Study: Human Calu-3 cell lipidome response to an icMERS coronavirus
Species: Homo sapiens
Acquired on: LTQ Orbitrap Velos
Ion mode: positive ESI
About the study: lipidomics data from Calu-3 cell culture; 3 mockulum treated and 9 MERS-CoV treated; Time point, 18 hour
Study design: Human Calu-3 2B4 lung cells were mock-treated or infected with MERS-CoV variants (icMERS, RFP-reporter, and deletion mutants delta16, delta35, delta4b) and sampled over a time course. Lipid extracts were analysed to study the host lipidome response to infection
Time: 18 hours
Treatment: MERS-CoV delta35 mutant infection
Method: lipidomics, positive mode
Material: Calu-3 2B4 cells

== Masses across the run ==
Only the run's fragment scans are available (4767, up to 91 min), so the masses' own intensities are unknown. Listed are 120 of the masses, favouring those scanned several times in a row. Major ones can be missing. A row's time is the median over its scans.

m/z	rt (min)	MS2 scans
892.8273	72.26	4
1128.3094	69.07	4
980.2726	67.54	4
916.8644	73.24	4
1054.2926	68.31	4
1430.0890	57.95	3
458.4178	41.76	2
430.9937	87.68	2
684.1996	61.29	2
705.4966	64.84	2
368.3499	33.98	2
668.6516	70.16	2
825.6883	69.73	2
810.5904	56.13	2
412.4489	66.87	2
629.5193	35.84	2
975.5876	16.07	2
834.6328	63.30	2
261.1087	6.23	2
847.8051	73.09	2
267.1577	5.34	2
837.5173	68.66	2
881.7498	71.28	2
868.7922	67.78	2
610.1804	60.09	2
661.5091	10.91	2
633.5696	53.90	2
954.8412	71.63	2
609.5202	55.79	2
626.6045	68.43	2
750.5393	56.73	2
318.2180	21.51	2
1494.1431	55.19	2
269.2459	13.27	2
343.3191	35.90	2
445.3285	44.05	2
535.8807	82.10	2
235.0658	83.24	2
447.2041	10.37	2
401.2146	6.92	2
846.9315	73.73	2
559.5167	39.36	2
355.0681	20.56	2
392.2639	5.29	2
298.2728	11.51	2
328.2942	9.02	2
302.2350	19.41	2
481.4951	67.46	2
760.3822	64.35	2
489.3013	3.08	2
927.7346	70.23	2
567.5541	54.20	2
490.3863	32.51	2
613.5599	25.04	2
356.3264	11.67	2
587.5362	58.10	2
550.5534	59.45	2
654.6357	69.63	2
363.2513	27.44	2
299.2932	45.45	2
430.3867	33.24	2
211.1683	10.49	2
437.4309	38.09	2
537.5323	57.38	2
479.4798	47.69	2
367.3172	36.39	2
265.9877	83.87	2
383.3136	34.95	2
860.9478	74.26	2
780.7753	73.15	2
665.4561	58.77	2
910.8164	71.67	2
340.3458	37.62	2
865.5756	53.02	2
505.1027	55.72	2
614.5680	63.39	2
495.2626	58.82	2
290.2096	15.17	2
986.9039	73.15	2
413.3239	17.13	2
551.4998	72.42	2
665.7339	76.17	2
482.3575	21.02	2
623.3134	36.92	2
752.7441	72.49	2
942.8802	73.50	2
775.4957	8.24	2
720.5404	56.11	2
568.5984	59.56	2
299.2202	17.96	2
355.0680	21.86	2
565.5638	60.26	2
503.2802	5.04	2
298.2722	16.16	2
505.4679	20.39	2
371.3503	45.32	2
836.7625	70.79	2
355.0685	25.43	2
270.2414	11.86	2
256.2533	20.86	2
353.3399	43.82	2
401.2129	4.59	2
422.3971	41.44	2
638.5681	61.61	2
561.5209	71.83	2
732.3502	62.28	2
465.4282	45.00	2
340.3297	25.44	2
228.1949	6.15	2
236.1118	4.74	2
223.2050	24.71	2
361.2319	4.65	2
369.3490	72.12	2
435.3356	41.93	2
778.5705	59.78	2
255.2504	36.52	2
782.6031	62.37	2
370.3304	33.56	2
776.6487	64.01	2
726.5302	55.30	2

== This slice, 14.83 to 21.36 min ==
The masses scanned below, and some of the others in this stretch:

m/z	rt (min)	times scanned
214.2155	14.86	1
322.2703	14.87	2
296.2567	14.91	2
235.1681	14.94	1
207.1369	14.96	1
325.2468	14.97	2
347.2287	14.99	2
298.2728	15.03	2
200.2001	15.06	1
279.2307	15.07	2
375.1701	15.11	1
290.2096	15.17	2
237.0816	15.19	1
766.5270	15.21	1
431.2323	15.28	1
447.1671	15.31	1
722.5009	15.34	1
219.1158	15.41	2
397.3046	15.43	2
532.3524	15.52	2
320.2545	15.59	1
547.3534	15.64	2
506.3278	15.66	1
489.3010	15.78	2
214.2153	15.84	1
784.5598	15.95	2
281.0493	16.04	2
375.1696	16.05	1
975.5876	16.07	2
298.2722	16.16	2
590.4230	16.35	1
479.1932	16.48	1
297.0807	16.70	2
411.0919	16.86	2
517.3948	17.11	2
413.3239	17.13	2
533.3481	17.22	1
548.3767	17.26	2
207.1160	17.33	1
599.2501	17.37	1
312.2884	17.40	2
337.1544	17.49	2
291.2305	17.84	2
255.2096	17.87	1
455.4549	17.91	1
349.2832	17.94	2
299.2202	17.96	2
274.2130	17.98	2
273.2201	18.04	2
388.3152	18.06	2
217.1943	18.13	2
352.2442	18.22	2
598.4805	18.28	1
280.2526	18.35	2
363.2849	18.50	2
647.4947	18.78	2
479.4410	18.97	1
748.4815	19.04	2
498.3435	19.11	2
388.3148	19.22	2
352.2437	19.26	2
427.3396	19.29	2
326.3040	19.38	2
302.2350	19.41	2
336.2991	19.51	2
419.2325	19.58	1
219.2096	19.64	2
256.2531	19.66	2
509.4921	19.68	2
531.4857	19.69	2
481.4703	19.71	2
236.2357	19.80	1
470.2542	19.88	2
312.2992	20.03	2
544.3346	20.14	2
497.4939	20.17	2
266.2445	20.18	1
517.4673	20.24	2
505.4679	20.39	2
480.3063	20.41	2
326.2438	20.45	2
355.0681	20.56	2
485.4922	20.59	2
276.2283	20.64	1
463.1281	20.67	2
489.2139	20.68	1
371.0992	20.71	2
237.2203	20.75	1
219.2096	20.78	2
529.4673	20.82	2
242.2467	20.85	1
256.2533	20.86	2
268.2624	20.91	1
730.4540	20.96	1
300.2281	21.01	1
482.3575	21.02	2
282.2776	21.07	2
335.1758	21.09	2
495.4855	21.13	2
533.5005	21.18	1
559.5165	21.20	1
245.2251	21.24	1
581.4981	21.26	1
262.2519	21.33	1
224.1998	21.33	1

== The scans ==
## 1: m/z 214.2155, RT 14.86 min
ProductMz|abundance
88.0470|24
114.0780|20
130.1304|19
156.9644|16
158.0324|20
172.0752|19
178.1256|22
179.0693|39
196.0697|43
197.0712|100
Tentative composition C13H28NO+. Much of the strong signal is not assigned to this ion.

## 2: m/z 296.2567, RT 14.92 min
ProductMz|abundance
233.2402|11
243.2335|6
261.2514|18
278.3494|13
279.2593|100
The ion is C18H34NO2+. A better scan would help confirm this. Much of the strong signal is not assigned to this ion.

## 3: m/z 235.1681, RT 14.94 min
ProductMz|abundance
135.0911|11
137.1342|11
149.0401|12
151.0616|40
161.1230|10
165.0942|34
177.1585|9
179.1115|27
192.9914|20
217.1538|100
The ion is C15H23O2+. Much of the strong signal is not assigned to this ion.

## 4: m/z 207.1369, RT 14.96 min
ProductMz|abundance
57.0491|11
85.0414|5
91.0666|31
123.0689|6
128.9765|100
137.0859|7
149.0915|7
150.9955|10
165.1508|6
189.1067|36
The ion is C13H19O2+. A better scan would help confirm this. Much of the strong signal is not assigned to this ion.

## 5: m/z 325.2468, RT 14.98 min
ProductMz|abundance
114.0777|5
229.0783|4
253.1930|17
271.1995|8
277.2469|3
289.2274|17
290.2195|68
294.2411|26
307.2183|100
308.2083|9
Tentative composition C18H33N2O3+. Much of the strong signal is not assigned to this ion.

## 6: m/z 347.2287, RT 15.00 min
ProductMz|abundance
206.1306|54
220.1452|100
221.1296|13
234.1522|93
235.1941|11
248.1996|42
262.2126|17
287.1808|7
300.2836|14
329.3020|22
Tentative composition C18H32N2NaO3+. This ion alone may not settle the call.
Annotated peaks: 248.1996 = C16H26NO+ loss of C2H6NNaO2 | 220.1452 = C14H20O2+• | 206.1306 = C13H18O2+•

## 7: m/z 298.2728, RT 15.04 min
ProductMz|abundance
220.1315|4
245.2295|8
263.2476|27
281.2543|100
Tentative composition C18H36NO2+. A better scan would help confirm this. Much of the strong signal is not assigned to this ion.

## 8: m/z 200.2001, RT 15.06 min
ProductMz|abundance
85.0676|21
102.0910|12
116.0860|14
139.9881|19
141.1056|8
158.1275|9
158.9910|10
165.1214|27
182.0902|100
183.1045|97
Tentative composition C12H26NO+. Much of the strong signal is not assigned to this ion.

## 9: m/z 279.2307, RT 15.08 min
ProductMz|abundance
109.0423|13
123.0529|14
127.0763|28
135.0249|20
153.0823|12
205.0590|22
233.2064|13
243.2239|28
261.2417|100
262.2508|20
Tentative composition C18H31O2+. Much of the strong signal is not assigned to this ion.

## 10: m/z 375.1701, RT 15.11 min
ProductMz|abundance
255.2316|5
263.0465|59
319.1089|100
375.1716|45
Mass differences fit C4H8 to 319.1089. Candidate ion formulas, none certain: C21H28O4P+, score 0.50. Top candidate: [M+H]+ of C21H27O4P. If C21H28O4P+: peaks explained: 319.1089 C17H20O4P+, 263.0465 C13H12O4P+.

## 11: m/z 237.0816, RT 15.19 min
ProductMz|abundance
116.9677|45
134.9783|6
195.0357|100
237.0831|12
Likely inorganic or metal-containing ion.

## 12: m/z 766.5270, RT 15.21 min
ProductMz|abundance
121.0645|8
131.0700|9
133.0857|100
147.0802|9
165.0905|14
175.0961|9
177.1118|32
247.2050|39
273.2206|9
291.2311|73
Tentatively CCCCCCCCCc1ccc(OCCOCCOCCOCCOCCOCCOCCOCCOCCOCCOCCOCCO)cc1 or a related isomer (C39H72O13, [M+NH4]+).
Annotated peaks: 291.2311 = C19H31O2+ | 273.2206 = C19H29O+ | 247.2050 = C17H27O+ | 177.1118 = C8H17O4+ | 175.0961 = C8H15O4+ | 165.0905 = C10H13O2+ | 147.0802 = C10H11O+ | 133.0857 = C6H13O3+ | 131.0700 = C6H11O3+ | 121.0645 = C8H9O+
Ranked candidates for C39H72O13 [M+NH4]+: CCCCCCCCCc1ccc(OCCOCCOCCOCCOCCOCCOCCOCCOCCOCCOCCOCCO)cc1: 36% | CCC(C)CCC(CC)c1ccc(OCCOCCOCCOCCOCCOCCOCCOCCOCCOCCOCCOCCO)cc1: 4% | CCCCCCC(C)(C)c1ccc(OCCOCCOCCOCCOCCOCCOCCOCCOCCOCCOCCOCCO)cc1: 3% | not listed: 57%

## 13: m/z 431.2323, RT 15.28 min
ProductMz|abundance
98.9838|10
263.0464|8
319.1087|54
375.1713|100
Mass differences fit C4H8 to 375.1713. Candidate ion formulas, none certain: C25H36O4P+, score 0.41.

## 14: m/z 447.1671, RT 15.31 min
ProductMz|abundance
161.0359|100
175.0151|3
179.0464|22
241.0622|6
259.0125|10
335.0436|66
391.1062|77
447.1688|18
Mass differences fit C4H8 to 391.1062. Candidate ion formulas, none certain: C20H33O7P2+, score 0.41; C25H29NaO4P+, score 0.11.

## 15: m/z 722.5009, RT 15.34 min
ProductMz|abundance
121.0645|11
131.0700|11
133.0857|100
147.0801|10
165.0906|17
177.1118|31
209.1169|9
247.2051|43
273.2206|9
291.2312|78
Tentatively CCCCCCCCCc1ccc(OCCOCCOCCOCCOCCOCCOCCOCCOCCOCCOCCO)cc1 or a related isomer (C37H68O12, [M+NH4]+). Likely class: Phenol ethers.
Annotated peaks: 291.2312 = C19H31O2+ | 273.2206 = C19H29O+ | 247.2051 = C17H27O+ | 209.1169 = C12H17O3+ | 177.1118 = C8H17O4+ | 165.0906 = C10H13O2+ | 147.0801 = C10H11O+ | 133.0857 = C6H13O3+ | 131.0700 = C6H11O3+ | 121.0645 = C8H9O+
Ranked candidates for C37H68O12 [M+NH4]+: CCCCCCCCCc1ccc(OCCOCCOCCOCCOCCOCCOCCOCCOCCOCCOCCO)cc1: 39% | CCCCCCC(C)(C)c1ccc(OCCOCCOCCOCCOCCOCCOCCOCCOCCOCCOCCO)cc1: 5% | CCC(C)CCC(CC)c1ccc(OCCOCCOCCOCCOCCOCCOCCOCCOCCOCCOCCO)cc1: 5% | CCCCCC(C)(CC)c1ccc(OCCOCCOCCOCCOCCOCCOCCOCCOCCOCCOCCO)cc1: 4% | not listed: 47%

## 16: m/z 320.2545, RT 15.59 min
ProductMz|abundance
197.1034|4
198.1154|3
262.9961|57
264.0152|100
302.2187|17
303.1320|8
The ion is C18H35NNaO2+. This ion alone may not settle the call.

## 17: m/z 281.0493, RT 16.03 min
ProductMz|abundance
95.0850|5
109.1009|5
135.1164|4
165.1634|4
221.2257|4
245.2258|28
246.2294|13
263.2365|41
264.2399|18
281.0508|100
No confident match or formula.

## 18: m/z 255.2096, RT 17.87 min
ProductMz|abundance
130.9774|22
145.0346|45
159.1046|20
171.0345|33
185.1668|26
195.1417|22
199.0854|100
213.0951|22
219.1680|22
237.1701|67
Tentative composition C19H27+. May be an in-source fragment. Much of the strong signal is not assigned to this ion.

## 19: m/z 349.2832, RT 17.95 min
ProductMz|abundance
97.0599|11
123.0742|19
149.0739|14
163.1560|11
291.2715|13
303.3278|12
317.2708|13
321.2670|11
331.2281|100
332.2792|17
Tentative composition C21H37N2O2+. A better scan would help confirm this. Much of the strong signal is not assigned to this ion.

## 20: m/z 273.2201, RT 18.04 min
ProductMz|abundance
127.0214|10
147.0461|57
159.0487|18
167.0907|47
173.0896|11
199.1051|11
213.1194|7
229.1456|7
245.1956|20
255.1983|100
The ion is C19H29O+. A better scan would help confirm this. Much of the strong signal is not assigned to this ion.

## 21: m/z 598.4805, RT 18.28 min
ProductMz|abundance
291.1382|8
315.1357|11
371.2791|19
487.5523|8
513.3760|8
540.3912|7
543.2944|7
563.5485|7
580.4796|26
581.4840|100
Tentative composition C38H64NO4+.

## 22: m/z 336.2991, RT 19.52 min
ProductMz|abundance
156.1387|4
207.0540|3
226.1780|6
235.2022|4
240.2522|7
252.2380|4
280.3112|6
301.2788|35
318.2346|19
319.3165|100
Tentative composition C20H38N3O+. A better scan would help confirm this. Much of the strong signal is not assigned to this ion.

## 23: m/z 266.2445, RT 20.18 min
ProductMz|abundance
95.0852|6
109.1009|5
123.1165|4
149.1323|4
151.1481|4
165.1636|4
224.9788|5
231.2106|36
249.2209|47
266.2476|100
Not annotated.

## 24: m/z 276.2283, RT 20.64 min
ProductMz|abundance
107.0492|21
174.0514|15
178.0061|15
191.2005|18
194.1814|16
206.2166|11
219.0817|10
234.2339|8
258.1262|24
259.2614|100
The ion is C16H31NNaO+. This ion alone may not settle the call. Much of the strong signal is not assigned to this ion.

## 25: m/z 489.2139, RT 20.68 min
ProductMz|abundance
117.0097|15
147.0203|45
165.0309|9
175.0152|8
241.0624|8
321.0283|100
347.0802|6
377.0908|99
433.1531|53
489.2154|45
Mass differences fit C4H8 to 433.1531. Candidate ion formulas, none certain: C23H39O7P2+, score 0.40; C28H35NaO4P+, score 0.10.

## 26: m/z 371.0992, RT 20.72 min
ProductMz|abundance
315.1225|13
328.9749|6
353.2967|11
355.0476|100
Likely siloxane background ion. A better scan would help confirm this.

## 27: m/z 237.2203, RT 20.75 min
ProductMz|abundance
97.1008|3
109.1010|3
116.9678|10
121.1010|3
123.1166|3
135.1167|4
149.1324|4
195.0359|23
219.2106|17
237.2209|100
The ion is C16H29O+.
Annotated peaks: 237.2209 = C16H29O+ (precursor) | 219.2106 = C16H27+ loss of H2O | 149.1324 = C11H17+ loss of C5H12O | 135.1167 = C10H15+ loss of C6H14O | 123.1166 = C9H15+ loss of C7H14O | 121.1010 = C9H13+ loss of C7H16O | 109.1010 = C8H13+ loss of C8H16O | 97.1008 = C7H13+ loss of C9H16O

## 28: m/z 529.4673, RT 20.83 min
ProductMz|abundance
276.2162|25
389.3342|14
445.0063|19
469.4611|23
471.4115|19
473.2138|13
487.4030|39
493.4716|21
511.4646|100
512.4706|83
The ion is C32H62N2NaO2+. This ion alone may not settle the call.

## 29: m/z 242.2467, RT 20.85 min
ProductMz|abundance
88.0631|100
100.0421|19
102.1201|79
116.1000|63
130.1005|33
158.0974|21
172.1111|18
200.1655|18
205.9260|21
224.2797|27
Tentative composition C15H32NO+. A better scan would help confirm this. Much of the strong signal is not assigned to this ion.

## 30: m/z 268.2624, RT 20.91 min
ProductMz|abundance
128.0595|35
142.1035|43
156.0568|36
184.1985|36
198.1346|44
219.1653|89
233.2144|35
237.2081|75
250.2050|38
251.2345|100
Tentative composition C17H34NO+. Much of the strong signal is not assigned to this ion.

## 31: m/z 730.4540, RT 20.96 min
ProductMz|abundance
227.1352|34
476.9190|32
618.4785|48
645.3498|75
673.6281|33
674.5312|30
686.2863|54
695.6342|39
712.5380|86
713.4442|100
Tentative composition C40H70Cl2NO6+. This ion alone may not settle the call. Much of the strong signal is not assigned to this ion.

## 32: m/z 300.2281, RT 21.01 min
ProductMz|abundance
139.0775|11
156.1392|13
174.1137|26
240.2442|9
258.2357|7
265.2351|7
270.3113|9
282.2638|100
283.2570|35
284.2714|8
The ion is C18H31NNaO+. This ion alone may not settle the call. Much of the strong signal is not assigned to this ion.

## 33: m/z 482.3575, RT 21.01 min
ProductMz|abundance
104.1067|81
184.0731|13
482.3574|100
Likely the lipid LPC O-16:0 (C24H52NO6P, [M+H]+).
Annotated peaks: 482.3574 = C24H53NO6P+ (precursor) | 184.0731 = C5H15NO4P+ | 104.1067 = C5H14NO+

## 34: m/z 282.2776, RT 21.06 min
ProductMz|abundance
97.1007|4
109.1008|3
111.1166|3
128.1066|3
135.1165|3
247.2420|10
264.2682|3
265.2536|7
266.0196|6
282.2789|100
Tentatively the lipid FA 18:1 amide (C18H35NO, [M+H]+).
Annotated peaks: 282.2789 = C18H36NO+ (precursor) | 264.2682 = C18H34N+ loss of H2O | 247.2420 = C18H31+ loss of H2O + NH3 | 135.1165 = C10H15+ | 128.1066 = C7H14NO+ loss of C11H22 | 111.1166 = C8H15+ loss of C10H21NO | 109.1008 = C8H13+ loss of C10H23NO | 97.1007 = C7H13+ loss of C11H23NO

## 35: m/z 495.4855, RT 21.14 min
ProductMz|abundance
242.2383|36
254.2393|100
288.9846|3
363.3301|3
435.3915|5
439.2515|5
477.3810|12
Tentative composition C31H63N2O2+. A better scan would help confirm this. Much of the strong signal is not assigned to this ion.

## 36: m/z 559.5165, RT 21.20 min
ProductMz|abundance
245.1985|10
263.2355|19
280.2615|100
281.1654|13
Tentative composition C36H67N2O2+.

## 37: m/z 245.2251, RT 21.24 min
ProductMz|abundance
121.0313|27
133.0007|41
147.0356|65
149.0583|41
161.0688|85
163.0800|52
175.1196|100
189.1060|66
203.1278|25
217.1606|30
Tentative composition C18H29+. This ion alone may not settle the call. Much of the strong signal is not assigned to this ion.

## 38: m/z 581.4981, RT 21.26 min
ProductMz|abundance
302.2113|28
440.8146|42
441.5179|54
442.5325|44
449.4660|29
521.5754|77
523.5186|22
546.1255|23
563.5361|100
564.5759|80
Tentative composition C36H66N2NaO2+. This ion alone may not settle the call.

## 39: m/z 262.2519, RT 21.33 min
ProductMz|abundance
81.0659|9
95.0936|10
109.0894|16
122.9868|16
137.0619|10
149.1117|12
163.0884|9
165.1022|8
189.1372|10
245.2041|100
The ion is C18H32N+. A better scan would help confirm this. Much of the strong signal is not assigned to this ion.

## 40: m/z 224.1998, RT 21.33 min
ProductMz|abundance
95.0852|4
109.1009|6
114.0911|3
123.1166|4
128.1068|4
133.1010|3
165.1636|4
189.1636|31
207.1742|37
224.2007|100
Tentatively the lipid FA 14:2 amide (C14H25NO, [M+H]+).
Annotated peaks: 224.2007 = C14H26NO+ (precursor) | 207.1742 = C14H23O+ loss of NH3 | 189.1636 = C14H21+ loss of H2O + NH3 | 165.1636 = C12H21+ loss of C2H5NO | 128.1068 = C7H14NO+ loss of C7H12 | 123.1166 = C9H15+ loss of C5H11NO | 114.0911 = C6H12NO+ loss of C8H14 | 109.1009 = C8H13+ loss of C6H13NO | 95.0852 = C7H11+ loss of C7H15NO

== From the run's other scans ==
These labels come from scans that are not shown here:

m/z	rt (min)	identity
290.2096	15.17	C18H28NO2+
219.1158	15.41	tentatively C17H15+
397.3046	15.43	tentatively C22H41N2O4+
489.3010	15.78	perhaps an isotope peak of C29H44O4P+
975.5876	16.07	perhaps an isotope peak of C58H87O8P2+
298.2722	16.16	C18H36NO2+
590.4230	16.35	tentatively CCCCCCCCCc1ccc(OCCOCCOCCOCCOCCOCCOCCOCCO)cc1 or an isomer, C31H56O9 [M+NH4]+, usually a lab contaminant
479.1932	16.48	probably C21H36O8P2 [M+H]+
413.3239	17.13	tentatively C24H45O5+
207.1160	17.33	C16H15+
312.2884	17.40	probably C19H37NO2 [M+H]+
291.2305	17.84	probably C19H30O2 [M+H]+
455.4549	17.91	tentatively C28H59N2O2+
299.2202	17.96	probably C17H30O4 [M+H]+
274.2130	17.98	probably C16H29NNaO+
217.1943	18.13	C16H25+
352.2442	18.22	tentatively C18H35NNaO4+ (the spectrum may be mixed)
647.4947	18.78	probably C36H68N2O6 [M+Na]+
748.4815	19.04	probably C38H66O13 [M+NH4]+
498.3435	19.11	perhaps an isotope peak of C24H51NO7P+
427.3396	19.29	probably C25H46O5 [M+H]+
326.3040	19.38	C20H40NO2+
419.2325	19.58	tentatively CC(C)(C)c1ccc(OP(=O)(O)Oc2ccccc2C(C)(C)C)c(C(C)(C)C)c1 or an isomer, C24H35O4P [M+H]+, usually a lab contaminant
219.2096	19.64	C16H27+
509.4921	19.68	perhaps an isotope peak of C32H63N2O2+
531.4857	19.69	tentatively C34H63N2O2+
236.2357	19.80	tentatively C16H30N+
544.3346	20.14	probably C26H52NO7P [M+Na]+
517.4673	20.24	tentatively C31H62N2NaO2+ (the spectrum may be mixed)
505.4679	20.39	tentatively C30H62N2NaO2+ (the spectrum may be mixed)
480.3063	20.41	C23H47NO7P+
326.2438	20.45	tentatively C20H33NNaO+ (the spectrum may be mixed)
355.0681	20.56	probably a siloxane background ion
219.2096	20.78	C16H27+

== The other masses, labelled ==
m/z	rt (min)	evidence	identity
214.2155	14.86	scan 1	tentatively C13H28NO+ (the spectrum may be mixed)
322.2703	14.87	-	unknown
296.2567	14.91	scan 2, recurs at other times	probably C18H34NO2+ (the spectrum may be mixed) (perhaps background, or a peak's tail)
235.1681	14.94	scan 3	probably C15H23O2+ (the spectrum may be mixed)
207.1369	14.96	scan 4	probably C13H19O2+ (the spectrum may be mixed)
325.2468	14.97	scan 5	tentatively C18H33N2O3+ (the spectrum may be mixed)
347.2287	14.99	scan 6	tentatively C18H32N2NaO3+
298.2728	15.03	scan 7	tentatively C18H36NO2+ (the spectrum may be mixed)
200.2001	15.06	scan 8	tentatively C12H26NO+ (the spectrum may be mixed)
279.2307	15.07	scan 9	tentatively C18H31O2+ (the spectrum may be mixed)
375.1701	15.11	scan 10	unknown
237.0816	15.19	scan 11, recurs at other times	probably an inorganic or metal-containing ion (perhaps background, or a peak's tail)
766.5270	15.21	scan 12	tentatively CCCCCCCCCc1ccc(OCCOCCOCCOCCOCCOCCOCCOCCOCCOCCOCCOCCO)cc1 or an isomer, C39H72O13 [M+NH4]+, usually a lab contaminant
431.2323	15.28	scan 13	unknown
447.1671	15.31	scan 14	unknown
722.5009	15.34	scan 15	tentatively CCCCCCCCCc1ccc(OCCOCCOCCOCCOCCOCCOCCOCCOCCOCCOCCO)cc1 or an isomer, C37H68O12 [M+NH4]+, usually a lab contaminant
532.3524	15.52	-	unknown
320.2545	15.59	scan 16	probably C18H35NNaO2+
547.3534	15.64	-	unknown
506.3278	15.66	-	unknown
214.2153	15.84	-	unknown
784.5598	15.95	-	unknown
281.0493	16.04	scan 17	unknown
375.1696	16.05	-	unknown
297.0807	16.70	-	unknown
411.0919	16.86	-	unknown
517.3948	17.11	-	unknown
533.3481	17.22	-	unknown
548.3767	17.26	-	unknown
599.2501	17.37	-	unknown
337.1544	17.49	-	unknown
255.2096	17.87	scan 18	tentatively C19H27+ (the spectrum may be mixed)
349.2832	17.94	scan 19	tentatively C21H37N2O2+ (the spectrum may be mixed)
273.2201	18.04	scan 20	probably C19H29O+ (the spectrum may be mixed)
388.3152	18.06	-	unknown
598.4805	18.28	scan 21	tentatively C38H64NO4+
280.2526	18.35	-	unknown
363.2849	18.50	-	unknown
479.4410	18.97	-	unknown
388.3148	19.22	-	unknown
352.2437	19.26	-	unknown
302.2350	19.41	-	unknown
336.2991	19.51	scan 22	tentatively C20H38N3O+ (the spectrum may be mixed)
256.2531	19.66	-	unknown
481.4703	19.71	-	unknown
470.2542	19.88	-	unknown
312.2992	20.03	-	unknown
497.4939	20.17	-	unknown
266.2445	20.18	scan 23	unknown
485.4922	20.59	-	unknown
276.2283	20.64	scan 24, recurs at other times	probably C16H31NNaO+ (the spectrum may be mixed) (perhaps background, or a peak's tail)
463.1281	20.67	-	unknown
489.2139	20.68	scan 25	unknown
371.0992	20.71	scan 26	probably a siloxane background ion
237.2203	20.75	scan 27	C16H29O+
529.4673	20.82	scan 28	probably C32H62N2NaO2+
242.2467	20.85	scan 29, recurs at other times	tentatively C15H32NO+ (the spectrum may be mixed) (perhaps background, or a peak's tail)
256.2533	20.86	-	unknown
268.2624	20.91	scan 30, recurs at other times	tentatively C17H34NO+ (the spectrum may be mixed) (perhaps background, or a peak's tail)
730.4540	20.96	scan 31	tentatively C40H70Cl2NO6+ (the spectrum may be mixed)
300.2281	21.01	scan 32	probably C18H31NNaO+ (the spectrum may be mixed)
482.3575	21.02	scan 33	likely LPC O-16:0, C24H52NO6P [M+H]+
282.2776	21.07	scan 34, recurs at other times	tentatively FA 18:1 amide, C18H35NO [M+H]+, usually a lab contaminant (perhaps background, or a peak's tail)
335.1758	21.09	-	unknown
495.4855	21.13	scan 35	tentatively C31H63N2O2+ (the spectrum may be mixed)
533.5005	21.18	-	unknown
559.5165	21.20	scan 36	tentatively C36H67N2O2+
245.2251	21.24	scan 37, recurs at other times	tentatively C18H29+ (the spectrum may be mixed) (perhaps background, or a peak's tail)
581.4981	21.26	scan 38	tentatively C36H66N2NaO2+
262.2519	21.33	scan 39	probably C18H32N+ (the spectrum may be mixed)
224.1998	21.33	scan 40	tentatively FA 14:2 amide, C14H25NO [M+H]+